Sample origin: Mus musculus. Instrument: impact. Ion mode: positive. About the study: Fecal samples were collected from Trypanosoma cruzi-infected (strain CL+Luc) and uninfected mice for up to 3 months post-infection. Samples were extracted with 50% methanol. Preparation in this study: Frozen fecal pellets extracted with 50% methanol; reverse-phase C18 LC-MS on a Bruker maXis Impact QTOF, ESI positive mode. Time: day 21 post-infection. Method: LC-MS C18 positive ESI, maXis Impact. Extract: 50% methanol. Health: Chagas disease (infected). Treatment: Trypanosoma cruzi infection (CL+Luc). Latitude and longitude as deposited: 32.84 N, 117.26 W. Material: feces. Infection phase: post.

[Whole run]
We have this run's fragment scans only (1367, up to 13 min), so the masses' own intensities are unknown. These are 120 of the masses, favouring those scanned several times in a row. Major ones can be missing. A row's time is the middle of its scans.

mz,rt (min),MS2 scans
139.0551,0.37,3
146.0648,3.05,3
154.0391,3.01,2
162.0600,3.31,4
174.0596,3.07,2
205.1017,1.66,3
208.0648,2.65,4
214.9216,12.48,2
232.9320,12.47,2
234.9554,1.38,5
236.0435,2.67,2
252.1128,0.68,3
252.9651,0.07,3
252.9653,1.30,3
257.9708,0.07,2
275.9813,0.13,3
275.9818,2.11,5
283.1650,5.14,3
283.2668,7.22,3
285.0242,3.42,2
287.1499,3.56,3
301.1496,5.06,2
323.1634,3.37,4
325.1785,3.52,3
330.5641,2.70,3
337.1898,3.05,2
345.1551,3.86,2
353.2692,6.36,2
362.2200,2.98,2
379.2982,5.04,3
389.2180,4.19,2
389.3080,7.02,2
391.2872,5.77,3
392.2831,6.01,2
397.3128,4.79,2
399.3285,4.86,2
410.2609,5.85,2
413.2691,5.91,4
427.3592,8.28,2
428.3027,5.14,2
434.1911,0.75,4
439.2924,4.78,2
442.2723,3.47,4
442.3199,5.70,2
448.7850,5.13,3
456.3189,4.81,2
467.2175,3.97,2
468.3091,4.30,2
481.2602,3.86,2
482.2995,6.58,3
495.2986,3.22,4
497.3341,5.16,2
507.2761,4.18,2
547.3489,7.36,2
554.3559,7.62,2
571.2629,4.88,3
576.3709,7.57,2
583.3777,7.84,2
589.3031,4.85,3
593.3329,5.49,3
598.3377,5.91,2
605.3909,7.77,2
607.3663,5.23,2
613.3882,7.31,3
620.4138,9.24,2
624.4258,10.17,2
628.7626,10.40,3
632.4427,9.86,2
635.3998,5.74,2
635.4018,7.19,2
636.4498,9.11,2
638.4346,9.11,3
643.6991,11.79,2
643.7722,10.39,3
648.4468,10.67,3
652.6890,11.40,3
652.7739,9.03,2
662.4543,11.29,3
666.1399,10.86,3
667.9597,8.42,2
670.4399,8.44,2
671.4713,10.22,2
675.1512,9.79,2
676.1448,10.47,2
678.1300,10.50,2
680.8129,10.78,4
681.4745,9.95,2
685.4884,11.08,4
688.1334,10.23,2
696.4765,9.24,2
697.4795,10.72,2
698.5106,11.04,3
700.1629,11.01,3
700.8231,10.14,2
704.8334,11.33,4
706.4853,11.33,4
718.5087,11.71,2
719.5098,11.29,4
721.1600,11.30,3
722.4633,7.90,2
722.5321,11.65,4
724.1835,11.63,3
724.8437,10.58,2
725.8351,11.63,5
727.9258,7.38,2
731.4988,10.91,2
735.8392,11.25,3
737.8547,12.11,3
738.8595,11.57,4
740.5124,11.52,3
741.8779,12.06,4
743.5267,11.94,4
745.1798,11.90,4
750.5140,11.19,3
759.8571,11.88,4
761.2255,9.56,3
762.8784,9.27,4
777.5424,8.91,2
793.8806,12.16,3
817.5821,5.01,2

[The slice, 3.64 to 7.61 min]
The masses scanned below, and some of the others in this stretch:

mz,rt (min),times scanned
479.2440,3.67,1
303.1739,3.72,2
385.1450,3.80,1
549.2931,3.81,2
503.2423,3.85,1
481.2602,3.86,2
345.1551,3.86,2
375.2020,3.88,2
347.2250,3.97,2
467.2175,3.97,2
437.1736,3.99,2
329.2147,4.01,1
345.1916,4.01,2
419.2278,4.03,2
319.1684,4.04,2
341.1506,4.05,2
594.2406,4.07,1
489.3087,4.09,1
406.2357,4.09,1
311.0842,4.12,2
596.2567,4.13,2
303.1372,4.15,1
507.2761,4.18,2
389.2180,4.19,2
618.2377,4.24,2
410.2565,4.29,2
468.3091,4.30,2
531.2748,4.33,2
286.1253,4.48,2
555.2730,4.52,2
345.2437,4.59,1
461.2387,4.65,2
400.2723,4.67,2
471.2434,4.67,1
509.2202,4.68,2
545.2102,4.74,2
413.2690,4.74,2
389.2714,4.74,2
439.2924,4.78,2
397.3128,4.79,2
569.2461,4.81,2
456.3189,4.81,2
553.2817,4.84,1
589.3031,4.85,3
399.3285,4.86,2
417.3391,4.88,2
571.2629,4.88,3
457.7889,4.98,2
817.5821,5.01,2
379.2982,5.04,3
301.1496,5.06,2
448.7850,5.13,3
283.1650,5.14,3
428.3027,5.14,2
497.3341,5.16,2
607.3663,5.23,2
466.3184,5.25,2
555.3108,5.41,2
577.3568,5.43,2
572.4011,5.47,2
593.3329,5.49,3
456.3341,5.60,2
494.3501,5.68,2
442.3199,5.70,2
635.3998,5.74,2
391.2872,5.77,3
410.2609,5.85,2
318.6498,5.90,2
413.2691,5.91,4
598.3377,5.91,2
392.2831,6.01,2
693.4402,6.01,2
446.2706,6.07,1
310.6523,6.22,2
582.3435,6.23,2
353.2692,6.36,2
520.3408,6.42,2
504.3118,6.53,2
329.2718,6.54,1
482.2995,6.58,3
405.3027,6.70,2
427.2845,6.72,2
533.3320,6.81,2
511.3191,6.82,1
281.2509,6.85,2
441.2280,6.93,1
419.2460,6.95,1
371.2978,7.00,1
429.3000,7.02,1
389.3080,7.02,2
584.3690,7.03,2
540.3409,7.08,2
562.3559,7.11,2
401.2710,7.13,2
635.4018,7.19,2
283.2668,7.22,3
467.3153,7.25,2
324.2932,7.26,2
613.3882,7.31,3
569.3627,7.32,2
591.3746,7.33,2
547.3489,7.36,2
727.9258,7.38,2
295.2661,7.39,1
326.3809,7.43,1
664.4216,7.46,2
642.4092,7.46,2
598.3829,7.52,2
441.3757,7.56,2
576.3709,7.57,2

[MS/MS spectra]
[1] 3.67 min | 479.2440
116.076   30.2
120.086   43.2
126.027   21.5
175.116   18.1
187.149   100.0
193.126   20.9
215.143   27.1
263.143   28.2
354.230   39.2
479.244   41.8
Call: Candidate ion formulas, none certain: C21H39N2O8S+ 0.09. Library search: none.

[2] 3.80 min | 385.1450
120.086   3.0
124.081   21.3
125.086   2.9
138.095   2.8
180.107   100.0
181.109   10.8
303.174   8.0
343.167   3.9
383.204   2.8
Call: Candidate ion formulas, none certain: C17H25N2O6S+ 0.10. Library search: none.

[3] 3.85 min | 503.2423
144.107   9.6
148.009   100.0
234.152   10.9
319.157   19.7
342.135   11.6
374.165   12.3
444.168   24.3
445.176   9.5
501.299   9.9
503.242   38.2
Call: Ion C21H40N2NaO8S+, likely [M+Na]+ of C21H40N2O8S; structure open. This scan alone may not settle the call. (p = 0.88).
Structure candidates for C21H40N2O8S [M+Na]+, most likely first: C[N+](C)(C)CC(CC(=O)[O-])OC(=O)CCCCCCCCCCC(=O)NCCS(=O)(=O)O (in silico): 0.18; other: 0.82
Fragment ions: 503.242 C21H40N2NaO8S+ (precursor); 444.168 C18H31NNaO8S+ (C3H9N lost); 342.135 C14H25NNaO5S+ (C7H15NO3 lost)

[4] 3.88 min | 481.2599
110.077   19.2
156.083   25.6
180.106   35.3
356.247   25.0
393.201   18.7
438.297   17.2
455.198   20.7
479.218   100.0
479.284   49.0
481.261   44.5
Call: Comes out with scan 3, and together they fit one molecule, C21H40N2O8S, as [M+Na]+ there and [M+H]+ here. The ion is then C21H41N2O8S+.

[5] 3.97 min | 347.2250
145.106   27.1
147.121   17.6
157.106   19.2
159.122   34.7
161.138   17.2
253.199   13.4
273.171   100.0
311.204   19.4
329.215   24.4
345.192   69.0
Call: Composition C21H31O4+; not identified further. Some main peaks are unassigned, so the spectrum may be mixed.

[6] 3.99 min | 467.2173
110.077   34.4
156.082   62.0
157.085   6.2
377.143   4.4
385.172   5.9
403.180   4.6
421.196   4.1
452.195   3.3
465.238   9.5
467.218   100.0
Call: Best ion formula, uncertain: C24H32N2NaO6+. This ion alone may not settle the call. (p = 0.66).
Fragment ions: 467.218 C24H32N2NaO6+ (precursor); 385.172 C19H26N2NaO5+ (C5H6O lost); 156.082 C11H10N+

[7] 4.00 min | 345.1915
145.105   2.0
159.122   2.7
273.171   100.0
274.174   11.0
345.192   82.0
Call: Best ion formula, uncertain: C21H29O2S+. This scan alone may not settle the call. (p = 0.69).
Structure candidates for C21H28O2S [M+H]+, most likely first: CC(=O)C1CCC2C3CC4SCC5(CCC(=O)C=C45)C3CCC12C: 0.25; CC(=O)C1CCC2C3CC4=C5CC(=O)CCC5(CS4)C3CCC12C: 0.05; other: 0.70
Fragment ions: 345.192 C21H29O2S+ (precursor); 273.171 C18H25S+ (C3H4O2 lost)

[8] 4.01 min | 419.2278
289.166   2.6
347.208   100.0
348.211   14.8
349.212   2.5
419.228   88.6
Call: Ion C18H36NaO9+, likely [M+Na]+ of C18H36O9; structure open. (p = 0.90). Class: Carboxylic acids and derivatives.
Structure candidates for C18H36O9 [M+Na]+, most likely first: CCCOCCOCCOCCOCCOCCOCCOCCC(=O)O: 0.06; O=C(O)CCOCCCOCCCOCCCOCCCOCC(O)CO (in silico): 0.04; CC(C)OCCOCCOCCOCCOCCOCCOCCC(=O)O: 0.04; COCCOCCOCCOCCOCCCOCCCOCCC(=O)O (in silico): 0.03; other: 0.83

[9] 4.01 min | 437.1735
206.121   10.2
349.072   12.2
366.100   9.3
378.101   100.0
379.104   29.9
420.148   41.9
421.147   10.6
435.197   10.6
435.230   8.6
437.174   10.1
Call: Mass differences fit NH3 to 420.148, C3H9N to 378.101. Candidate ion formulas, none certain: C16H29N4O8S+ 0.08. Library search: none.

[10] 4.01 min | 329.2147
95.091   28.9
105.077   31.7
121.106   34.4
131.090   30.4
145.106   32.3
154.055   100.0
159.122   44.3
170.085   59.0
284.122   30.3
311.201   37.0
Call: Composition C21H29O3+; not identified further. This scan alone may not settle the call. Some main peaks are unassigned, so the spectrum may be mixed.

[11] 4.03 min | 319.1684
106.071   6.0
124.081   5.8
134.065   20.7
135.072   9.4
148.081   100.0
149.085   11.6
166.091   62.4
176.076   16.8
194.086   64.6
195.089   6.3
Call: Composition C17H23N2O4+; not identified further. This scan alone may not settle the call. Some main peaks are unassigned, so the spectrum may be mixed.

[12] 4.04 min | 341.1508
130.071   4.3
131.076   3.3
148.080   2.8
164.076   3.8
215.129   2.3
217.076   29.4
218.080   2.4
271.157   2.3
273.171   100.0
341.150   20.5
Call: Best ion formula, uncertain: C17H22N2NaO4+. This ion alone may not settle the call. Some main peaks are unassigned, so the spectrum may be mixed.

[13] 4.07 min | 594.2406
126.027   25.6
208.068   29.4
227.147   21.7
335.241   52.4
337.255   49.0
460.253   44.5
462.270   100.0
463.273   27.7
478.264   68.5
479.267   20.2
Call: Best ion formula, uncertain: C26H44NO10S2+. (p = 0.64).
Fragment ions: 460.253 C22H38NO9+ (C4H6OS2 lost); 227.147 C13H23OS+

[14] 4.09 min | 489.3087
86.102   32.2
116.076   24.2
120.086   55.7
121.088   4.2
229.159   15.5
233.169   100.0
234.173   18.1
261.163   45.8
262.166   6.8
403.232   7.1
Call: Ion C26H41N4O5+, likely [M+H]+ of C26H40N4O5; structure open. Some main peaks are unassigned, so the spectrum may be mixed.

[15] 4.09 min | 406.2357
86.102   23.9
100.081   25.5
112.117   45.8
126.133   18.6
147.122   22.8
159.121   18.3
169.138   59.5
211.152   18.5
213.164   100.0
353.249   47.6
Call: Best ion formula, uncertain: C21H32N3O5+. This scan alone may not settle the call. Some main peaks are unassigned, so the spectrum may be mixed.

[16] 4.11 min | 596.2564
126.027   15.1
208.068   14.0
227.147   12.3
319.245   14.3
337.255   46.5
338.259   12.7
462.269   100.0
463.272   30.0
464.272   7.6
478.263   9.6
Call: Tentatively 3-Sulfocholyltaurine, CC(CCC(=O)NCCS(=O)(=O)O)C1CCC2C3C(O)CC4CC(OS(=O)(=O)O)CCC4(C)C3CC(O)C12C or a related isomer (C26H45NO10S2, [M+H]+). (p = 0.52).
Structure candidates for C26H45NO10S2 [M+H]+, most likely first: 3-Sulfocholyltaurine, CC(CCC(=O)NCCS(=O)(=O)O)C1CCC2C3C(O)CC4CC(OS(=O)(=O)O)CCC4(C)C3CC(O)C12C: 0.40; CC(CCC(=O)NCCS(=O)(=O)O)C1CCC2C3C(OS(=O)(=O)O)CC4CC(O)CCC4(C)C3CC(O)C12C: 0.13; CC(CCC(=O)NCCS(=O)(=O)O)C1CCC2C3C(OS(=O)(=O)O)C(O)C4CC(O)CCC4(C)C3CCC12C: 0.06; other: 0.41
Fragment ions: 462.269 C22H40NO9+ (C4H6OS2 lost); 227.147 C13H23OS+

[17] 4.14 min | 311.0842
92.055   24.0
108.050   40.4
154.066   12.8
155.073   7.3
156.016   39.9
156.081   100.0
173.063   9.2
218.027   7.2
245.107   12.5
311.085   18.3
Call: Likely Sulfadimethoxine, COc1cc(NS(=O)(=O)c2ccc(N)cc2)nc(OC)n1 (C12H14N4O4S, [M+H]+). (p = 0.77).
Structure candidates for C12H14N4O4S [M+H]+, most likely first: Sulfadimethoxine, COc1cc(NS(=O)(=O)c2ccc(N)cc2)nc(OC)n1: 0.77; sulphamoprine, COc1cc(OC)nc(NS(=O)(=O)c2ccc(N)cc2)n1: 0.09; Sulfadoxine, COc1ncnc(NS(=O)(=O)c2ccc(N)cc2)c1OC: 0.05; other: 0.09
Fragment ions: 311.085 C12H15N4O4S+ (precursor); 245.107 C12H13N4O2+ (H2O2S lost); 156.081 C11H10N+ (CH5N3O4S lost); 108.050 C3H10NOS+

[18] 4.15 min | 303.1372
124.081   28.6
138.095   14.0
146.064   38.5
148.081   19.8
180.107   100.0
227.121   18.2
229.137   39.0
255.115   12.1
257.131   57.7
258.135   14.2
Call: Composition C16H19N2O4+; not identified further. This scan alone may not settle the call. Some main peaks are unassigned, so the spectrum may be mixed.

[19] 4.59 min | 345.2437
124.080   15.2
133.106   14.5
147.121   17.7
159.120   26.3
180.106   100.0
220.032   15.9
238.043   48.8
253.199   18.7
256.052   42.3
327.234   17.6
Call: Best ion formula, uncertain: C22H33O3+. Some main peaks are unassigned, so the spectrum may be mixed.

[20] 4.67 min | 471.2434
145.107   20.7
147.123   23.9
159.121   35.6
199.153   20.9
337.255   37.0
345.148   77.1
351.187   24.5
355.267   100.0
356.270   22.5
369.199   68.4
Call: Best ion formula, uncertain: C24H39O7S+. (p = 0.56).
Fragment ions: 369.199 C16H33O7S+ (C8H6 lost); 355.267 C21H39O2S+ (C3O5 lost); 351.187 C16H31O6S+ (C8H8O lost); 337.255 C21H37OS+ (C3H2O6 lost); 199.153 C12H23S+; 159.121 C9H19S+

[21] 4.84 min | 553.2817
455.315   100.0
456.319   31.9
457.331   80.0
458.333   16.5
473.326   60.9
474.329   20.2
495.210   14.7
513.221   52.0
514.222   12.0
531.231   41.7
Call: Best ion formula, uncertain: C27H46NaO8S+. (p = 0.85).
Fragment ions: 473.326 C27H46NaO5+ (SO3 lost); 457.331 C27H46NaO4+ (O4S lost); 455.315 C27H44NaO4+ (H2O4S lost)

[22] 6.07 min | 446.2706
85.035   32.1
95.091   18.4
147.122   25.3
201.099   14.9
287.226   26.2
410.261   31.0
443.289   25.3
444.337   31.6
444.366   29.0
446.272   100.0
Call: No confident formula. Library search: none.

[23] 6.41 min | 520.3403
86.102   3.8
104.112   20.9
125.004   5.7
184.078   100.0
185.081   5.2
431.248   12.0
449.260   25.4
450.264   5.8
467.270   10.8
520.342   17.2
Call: Ion C26H51NO7P+, likely [M+H]+ of C26H50NO7P; structure open. (p = 0.94). Class: Glycerophospholipids.
Fragment ions: 520.342 C26H51NO7P+ (precursor); 184.078 C12H10NO+

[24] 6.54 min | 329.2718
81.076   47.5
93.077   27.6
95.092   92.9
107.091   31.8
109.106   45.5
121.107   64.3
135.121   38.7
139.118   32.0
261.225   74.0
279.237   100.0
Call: Best ion formula, uncertain: C19H37O4+. This scan alone may not settle the call. Some main peaks are unassigned, so the spectrum may be mixed.

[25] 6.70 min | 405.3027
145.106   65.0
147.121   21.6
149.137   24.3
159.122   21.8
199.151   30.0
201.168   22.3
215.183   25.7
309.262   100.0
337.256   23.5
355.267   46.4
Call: Composition C25H41O4+; not identified further. This scan alone may not settle the call. Some main peaks are unassigned, so the spectrum may be mixed.

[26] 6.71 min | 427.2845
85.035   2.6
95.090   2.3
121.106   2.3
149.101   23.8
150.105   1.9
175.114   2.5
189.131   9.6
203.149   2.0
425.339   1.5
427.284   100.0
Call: Composition C25H40NaO4+; not identified further. This ion alone may not settle the call.

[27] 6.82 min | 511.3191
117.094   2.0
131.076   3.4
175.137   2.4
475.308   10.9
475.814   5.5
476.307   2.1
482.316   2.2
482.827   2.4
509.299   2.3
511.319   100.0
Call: Best ion formula, uncertain: C26H49NaO6P+. This ion alone may not settle the call.

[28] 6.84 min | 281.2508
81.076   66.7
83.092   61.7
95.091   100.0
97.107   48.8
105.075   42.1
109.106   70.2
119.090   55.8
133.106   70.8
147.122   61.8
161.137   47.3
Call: Composition C18H33O2+; not identified further. Some main peaks are unassigned, so the spectrum may be mixed.

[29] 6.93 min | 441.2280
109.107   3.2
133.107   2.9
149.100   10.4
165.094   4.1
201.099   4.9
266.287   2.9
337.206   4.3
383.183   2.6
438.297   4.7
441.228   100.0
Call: Best ion formula, uncertain: C24H34NaO6+. This scan alone may not settle the call.

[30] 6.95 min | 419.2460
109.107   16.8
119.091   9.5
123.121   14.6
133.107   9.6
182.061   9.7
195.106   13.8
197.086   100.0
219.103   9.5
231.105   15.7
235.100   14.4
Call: Best ion formula, uncertain: C24H35O6+. This scan alone may not settle the call. Some main peaks are unassigned, so the spectrum may be mixed.

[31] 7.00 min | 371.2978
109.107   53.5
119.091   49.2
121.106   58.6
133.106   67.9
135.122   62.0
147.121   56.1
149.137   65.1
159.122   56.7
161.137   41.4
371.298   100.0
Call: Best ion formula, uncertain: C25H39O2+. This scan alone may not settle the call. Some main peaks are unassigned, so the spectrum may be mixed.

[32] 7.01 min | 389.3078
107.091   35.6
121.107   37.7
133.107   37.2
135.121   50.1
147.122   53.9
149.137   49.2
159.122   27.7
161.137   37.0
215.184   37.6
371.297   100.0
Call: Composition C25H41O3+; not identified further. This scan alone may not settle the call. Some main peaks are unassigned, so the spectrum may be mixed.

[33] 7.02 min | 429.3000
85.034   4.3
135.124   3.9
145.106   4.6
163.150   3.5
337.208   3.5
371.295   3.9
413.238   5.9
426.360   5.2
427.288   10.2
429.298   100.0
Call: Best ion formula, uncertain: C25H42NaO4+. This scan alone may not settle the call.

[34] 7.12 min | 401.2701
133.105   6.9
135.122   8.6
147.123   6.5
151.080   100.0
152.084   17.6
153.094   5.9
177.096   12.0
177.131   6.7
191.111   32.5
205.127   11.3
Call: Best ion formula, uncertain: C25H37O4+. Some main peaks are unassigned, so the spectrum may be mixed.

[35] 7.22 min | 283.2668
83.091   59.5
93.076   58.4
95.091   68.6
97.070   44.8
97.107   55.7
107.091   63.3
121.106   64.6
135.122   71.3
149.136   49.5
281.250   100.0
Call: Best ion formula, uncertain: C18H35O2+. Some main peaks are unassigned, so the spectrum may be mixed.

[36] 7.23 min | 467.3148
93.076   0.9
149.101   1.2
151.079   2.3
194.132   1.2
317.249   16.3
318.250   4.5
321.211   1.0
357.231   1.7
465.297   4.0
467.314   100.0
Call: Best ion formula, uncertain: C28H44NaO4+. This scan alone may not settle the call. (p = 0.79).
Fragment ions: 467.314 C28H44NaO4+ (precursor); 321.211 C19H29O4+ (C9H15Na lost)

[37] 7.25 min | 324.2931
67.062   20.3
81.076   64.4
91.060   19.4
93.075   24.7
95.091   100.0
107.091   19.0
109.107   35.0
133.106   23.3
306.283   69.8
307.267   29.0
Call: Best ion formula, uncertain: C20H38NO2+. This scan alone may not settle the call. Some main peaks are unassigned, so the spectrum may be mixed.

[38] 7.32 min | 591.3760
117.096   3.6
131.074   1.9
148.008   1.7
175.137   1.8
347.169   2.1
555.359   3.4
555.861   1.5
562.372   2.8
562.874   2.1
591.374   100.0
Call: Mass differences fit 2 H2O to 555.359. No confident formula. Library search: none.

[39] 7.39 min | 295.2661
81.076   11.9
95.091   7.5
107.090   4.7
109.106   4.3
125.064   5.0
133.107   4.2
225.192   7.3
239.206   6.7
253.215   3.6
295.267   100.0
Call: Best ion formula, uncertain: C19H35O2+. This scan alone may not settle the call.

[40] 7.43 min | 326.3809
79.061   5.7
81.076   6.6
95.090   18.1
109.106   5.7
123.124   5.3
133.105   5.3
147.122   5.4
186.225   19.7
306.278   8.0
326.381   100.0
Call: Best ion formula, uncertain: C22H48N+.

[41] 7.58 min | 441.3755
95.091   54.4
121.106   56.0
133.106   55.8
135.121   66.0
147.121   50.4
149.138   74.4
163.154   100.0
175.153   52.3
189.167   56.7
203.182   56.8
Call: Composition C30H49O2+; not identified further. This scan alone may not settle the call. Some main peaks are unassigned, so the spectrum may be mixed.

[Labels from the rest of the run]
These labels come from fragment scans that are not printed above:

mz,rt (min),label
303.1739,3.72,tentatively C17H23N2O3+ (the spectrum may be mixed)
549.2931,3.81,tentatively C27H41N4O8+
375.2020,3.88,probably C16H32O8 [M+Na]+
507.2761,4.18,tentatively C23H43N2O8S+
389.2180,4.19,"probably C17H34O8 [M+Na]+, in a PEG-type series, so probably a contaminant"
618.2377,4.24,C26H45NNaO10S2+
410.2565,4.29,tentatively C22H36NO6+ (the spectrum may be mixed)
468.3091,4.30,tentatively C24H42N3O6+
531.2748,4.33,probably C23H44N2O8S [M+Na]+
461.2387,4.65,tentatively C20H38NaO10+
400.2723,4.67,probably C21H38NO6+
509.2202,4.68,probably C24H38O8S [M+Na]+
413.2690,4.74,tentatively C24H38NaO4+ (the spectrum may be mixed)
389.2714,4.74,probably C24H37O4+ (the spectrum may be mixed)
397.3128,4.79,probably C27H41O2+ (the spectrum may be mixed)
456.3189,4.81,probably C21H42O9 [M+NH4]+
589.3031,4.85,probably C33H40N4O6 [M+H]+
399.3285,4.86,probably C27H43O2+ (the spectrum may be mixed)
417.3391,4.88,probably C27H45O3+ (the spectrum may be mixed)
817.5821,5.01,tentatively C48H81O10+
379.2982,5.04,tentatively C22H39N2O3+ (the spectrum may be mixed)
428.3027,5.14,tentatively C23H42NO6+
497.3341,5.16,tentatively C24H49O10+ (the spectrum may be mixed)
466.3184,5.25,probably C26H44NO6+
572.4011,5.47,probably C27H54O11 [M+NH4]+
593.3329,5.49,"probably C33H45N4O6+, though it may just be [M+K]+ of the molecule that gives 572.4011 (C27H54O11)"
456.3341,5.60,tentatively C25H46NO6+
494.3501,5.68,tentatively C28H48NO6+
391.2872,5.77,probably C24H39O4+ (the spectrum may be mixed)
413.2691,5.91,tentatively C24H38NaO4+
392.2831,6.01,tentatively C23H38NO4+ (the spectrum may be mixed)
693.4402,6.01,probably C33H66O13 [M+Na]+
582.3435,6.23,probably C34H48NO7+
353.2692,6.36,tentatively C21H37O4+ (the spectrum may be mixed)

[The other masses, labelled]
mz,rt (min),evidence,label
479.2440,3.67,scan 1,unassigned
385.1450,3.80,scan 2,unassigned
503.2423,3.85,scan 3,probably C21H40N2O8S [M+Na]+
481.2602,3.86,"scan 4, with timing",probably [M+H]+ of the molecule that gives 503.2423 (C21H40N2O8S)
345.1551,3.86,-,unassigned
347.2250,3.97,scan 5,probably C21H31O4+ (the spectrum may be mixed)
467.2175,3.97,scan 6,tentatively C24H32N2NaO6+
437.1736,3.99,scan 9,unassigned
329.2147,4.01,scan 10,probably C21H29O3+ (the spectrum may be mixed)
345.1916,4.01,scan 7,"tentatively C21H29O2S+, in a PEG-type series, so probably a contaminant"
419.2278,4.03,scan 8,probably C18H36O9 [M+Na]+
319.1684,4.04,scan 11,probably C17H23N2O4+ (the spectrum may be mixed)
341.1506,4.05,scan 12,tentatively C17H22N2NaO4+ (the spectrum may be mixed)
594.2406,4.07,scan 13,tentatively C26H44NO10S2+
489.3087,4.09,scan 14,probably C26H40N4O5 [M+H]+ (the spectrum may be mixed)
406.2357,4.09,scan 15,tentatively C21H32N3O5+ (the spectrum may be mixed)
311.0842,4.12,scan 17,"likely Sulfadimethoxine, C12H14N4O4S [M+H]+, often an added standard"
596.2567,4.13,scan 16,"tentatively 3-Sulfocholyltaurine or an isomer, C26H45NO10S2 [M+H]+"
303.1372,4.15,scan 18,probably C16H19N2O4+ (the spectrum may be mixed)
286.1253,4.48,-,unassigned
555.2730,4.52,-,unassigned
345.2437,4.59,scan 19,tentatively C22H33O3+ (the spectrum may be mixed)
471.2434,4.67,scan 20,tentatively C24H39O7S+
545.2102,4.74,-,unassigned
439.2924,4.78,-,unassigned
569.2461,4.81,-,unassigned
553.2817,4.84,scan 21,tentatively C27H46NaO8S+
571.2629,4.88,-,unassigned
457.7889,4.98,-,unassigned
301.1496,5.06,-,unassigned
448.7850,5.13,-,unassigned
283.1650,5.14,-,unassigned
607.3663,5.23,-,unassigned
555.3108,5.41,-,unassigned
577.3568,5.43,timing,probably [M+Na]+ of the molecule that gives 572.4011 (C27H54O11)
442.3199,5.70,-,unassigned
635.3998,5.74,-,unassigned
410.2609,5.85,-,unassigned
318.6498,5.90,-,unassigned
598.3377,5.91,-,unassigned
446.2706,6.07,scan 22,unassigned
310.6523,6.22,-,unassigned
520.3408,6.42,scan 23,probably C26H50NO7P [M+H]+
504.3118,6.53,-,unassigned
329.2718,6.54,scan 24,tentatively C19H37O4+ (the spectrum may be mixed)
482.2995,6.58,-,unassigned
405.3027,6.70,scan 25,probably C25H41O4+ (the spectrum may be mixed)
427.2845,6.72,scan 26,probably C25H40NaO4+
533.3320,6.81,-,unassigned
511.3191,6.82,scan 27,tentatively C26H49NaO6P+
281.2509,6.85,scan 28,probably C18H33O2+ (the spectrum may be mixed)
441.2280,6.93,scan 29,tentatively C24H34NaO6+
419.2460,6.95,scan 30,tentatively C24H35O6+ (the spectrum may be mixed)
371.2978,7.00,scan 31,tentatively C25H39O2+ (the spectrum may be mixed)
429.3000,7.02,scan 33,tentatively C25H42NaO4+
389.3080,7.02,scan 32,probably C25H41O3+ (the spectrum may be mixed)
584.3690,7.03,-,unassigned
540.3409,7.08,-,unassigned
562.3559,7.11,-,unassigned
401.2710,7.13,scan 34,tentatively C25H37O4+ (the spectrum may be mixed)
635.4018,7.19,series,"likely an ethoxylated polymer, in a series with steps of C2H4O"
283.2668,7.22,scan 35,tentatively C18H35O2+ (the spectrum may be mixed)
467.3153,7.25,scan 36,tentatively C28H44NaO4+
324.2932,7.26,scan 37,tentatively C20H38NO2+ (the spectrum may be mixed)
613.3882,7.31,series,"likely an ethoxylated polymer, in a series with steps of C2H4O"
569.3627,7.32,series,"likely an ethoxylated polymer, in a series with steps of C2H4O"
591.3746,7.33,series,"likely an ethoxylated polymer, in a series with steps of C2H4O"
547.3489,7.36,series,"likely an ethoxylated polymer, in a series with steps of C2H4O"
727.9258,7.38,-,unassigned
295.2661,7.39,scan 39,tentatively C19H35O2+
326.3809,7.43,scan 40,tentatively C22H48N+
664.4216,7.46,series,"likely an ethoxylated polymer, in a series with steps of C2H4O"
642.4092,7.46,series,"likely an ethoxylated polymer, in a series with steps of C2H4O"
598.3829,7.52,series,"likely an ethoxylated polymer, in a series with steps of C2H4O"
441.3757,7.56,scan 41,probably C30H49O2+ (the spectrum may be mixed)
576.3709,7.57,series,"likely an ethoxylated polymer, in a series with steps of C2H4O"

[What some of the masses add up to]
- At 3.85 min, 2 masses probably come from one molecule, C21H40N2O8S: 503.2423 [M+Na]+ and 481.2602 [M+H]+.
- At 5.47 min, 2 masses probably come from one molecule, C27H54O11: 572.4011 [M+NH4]+ and 577.3568 [M+Na]+.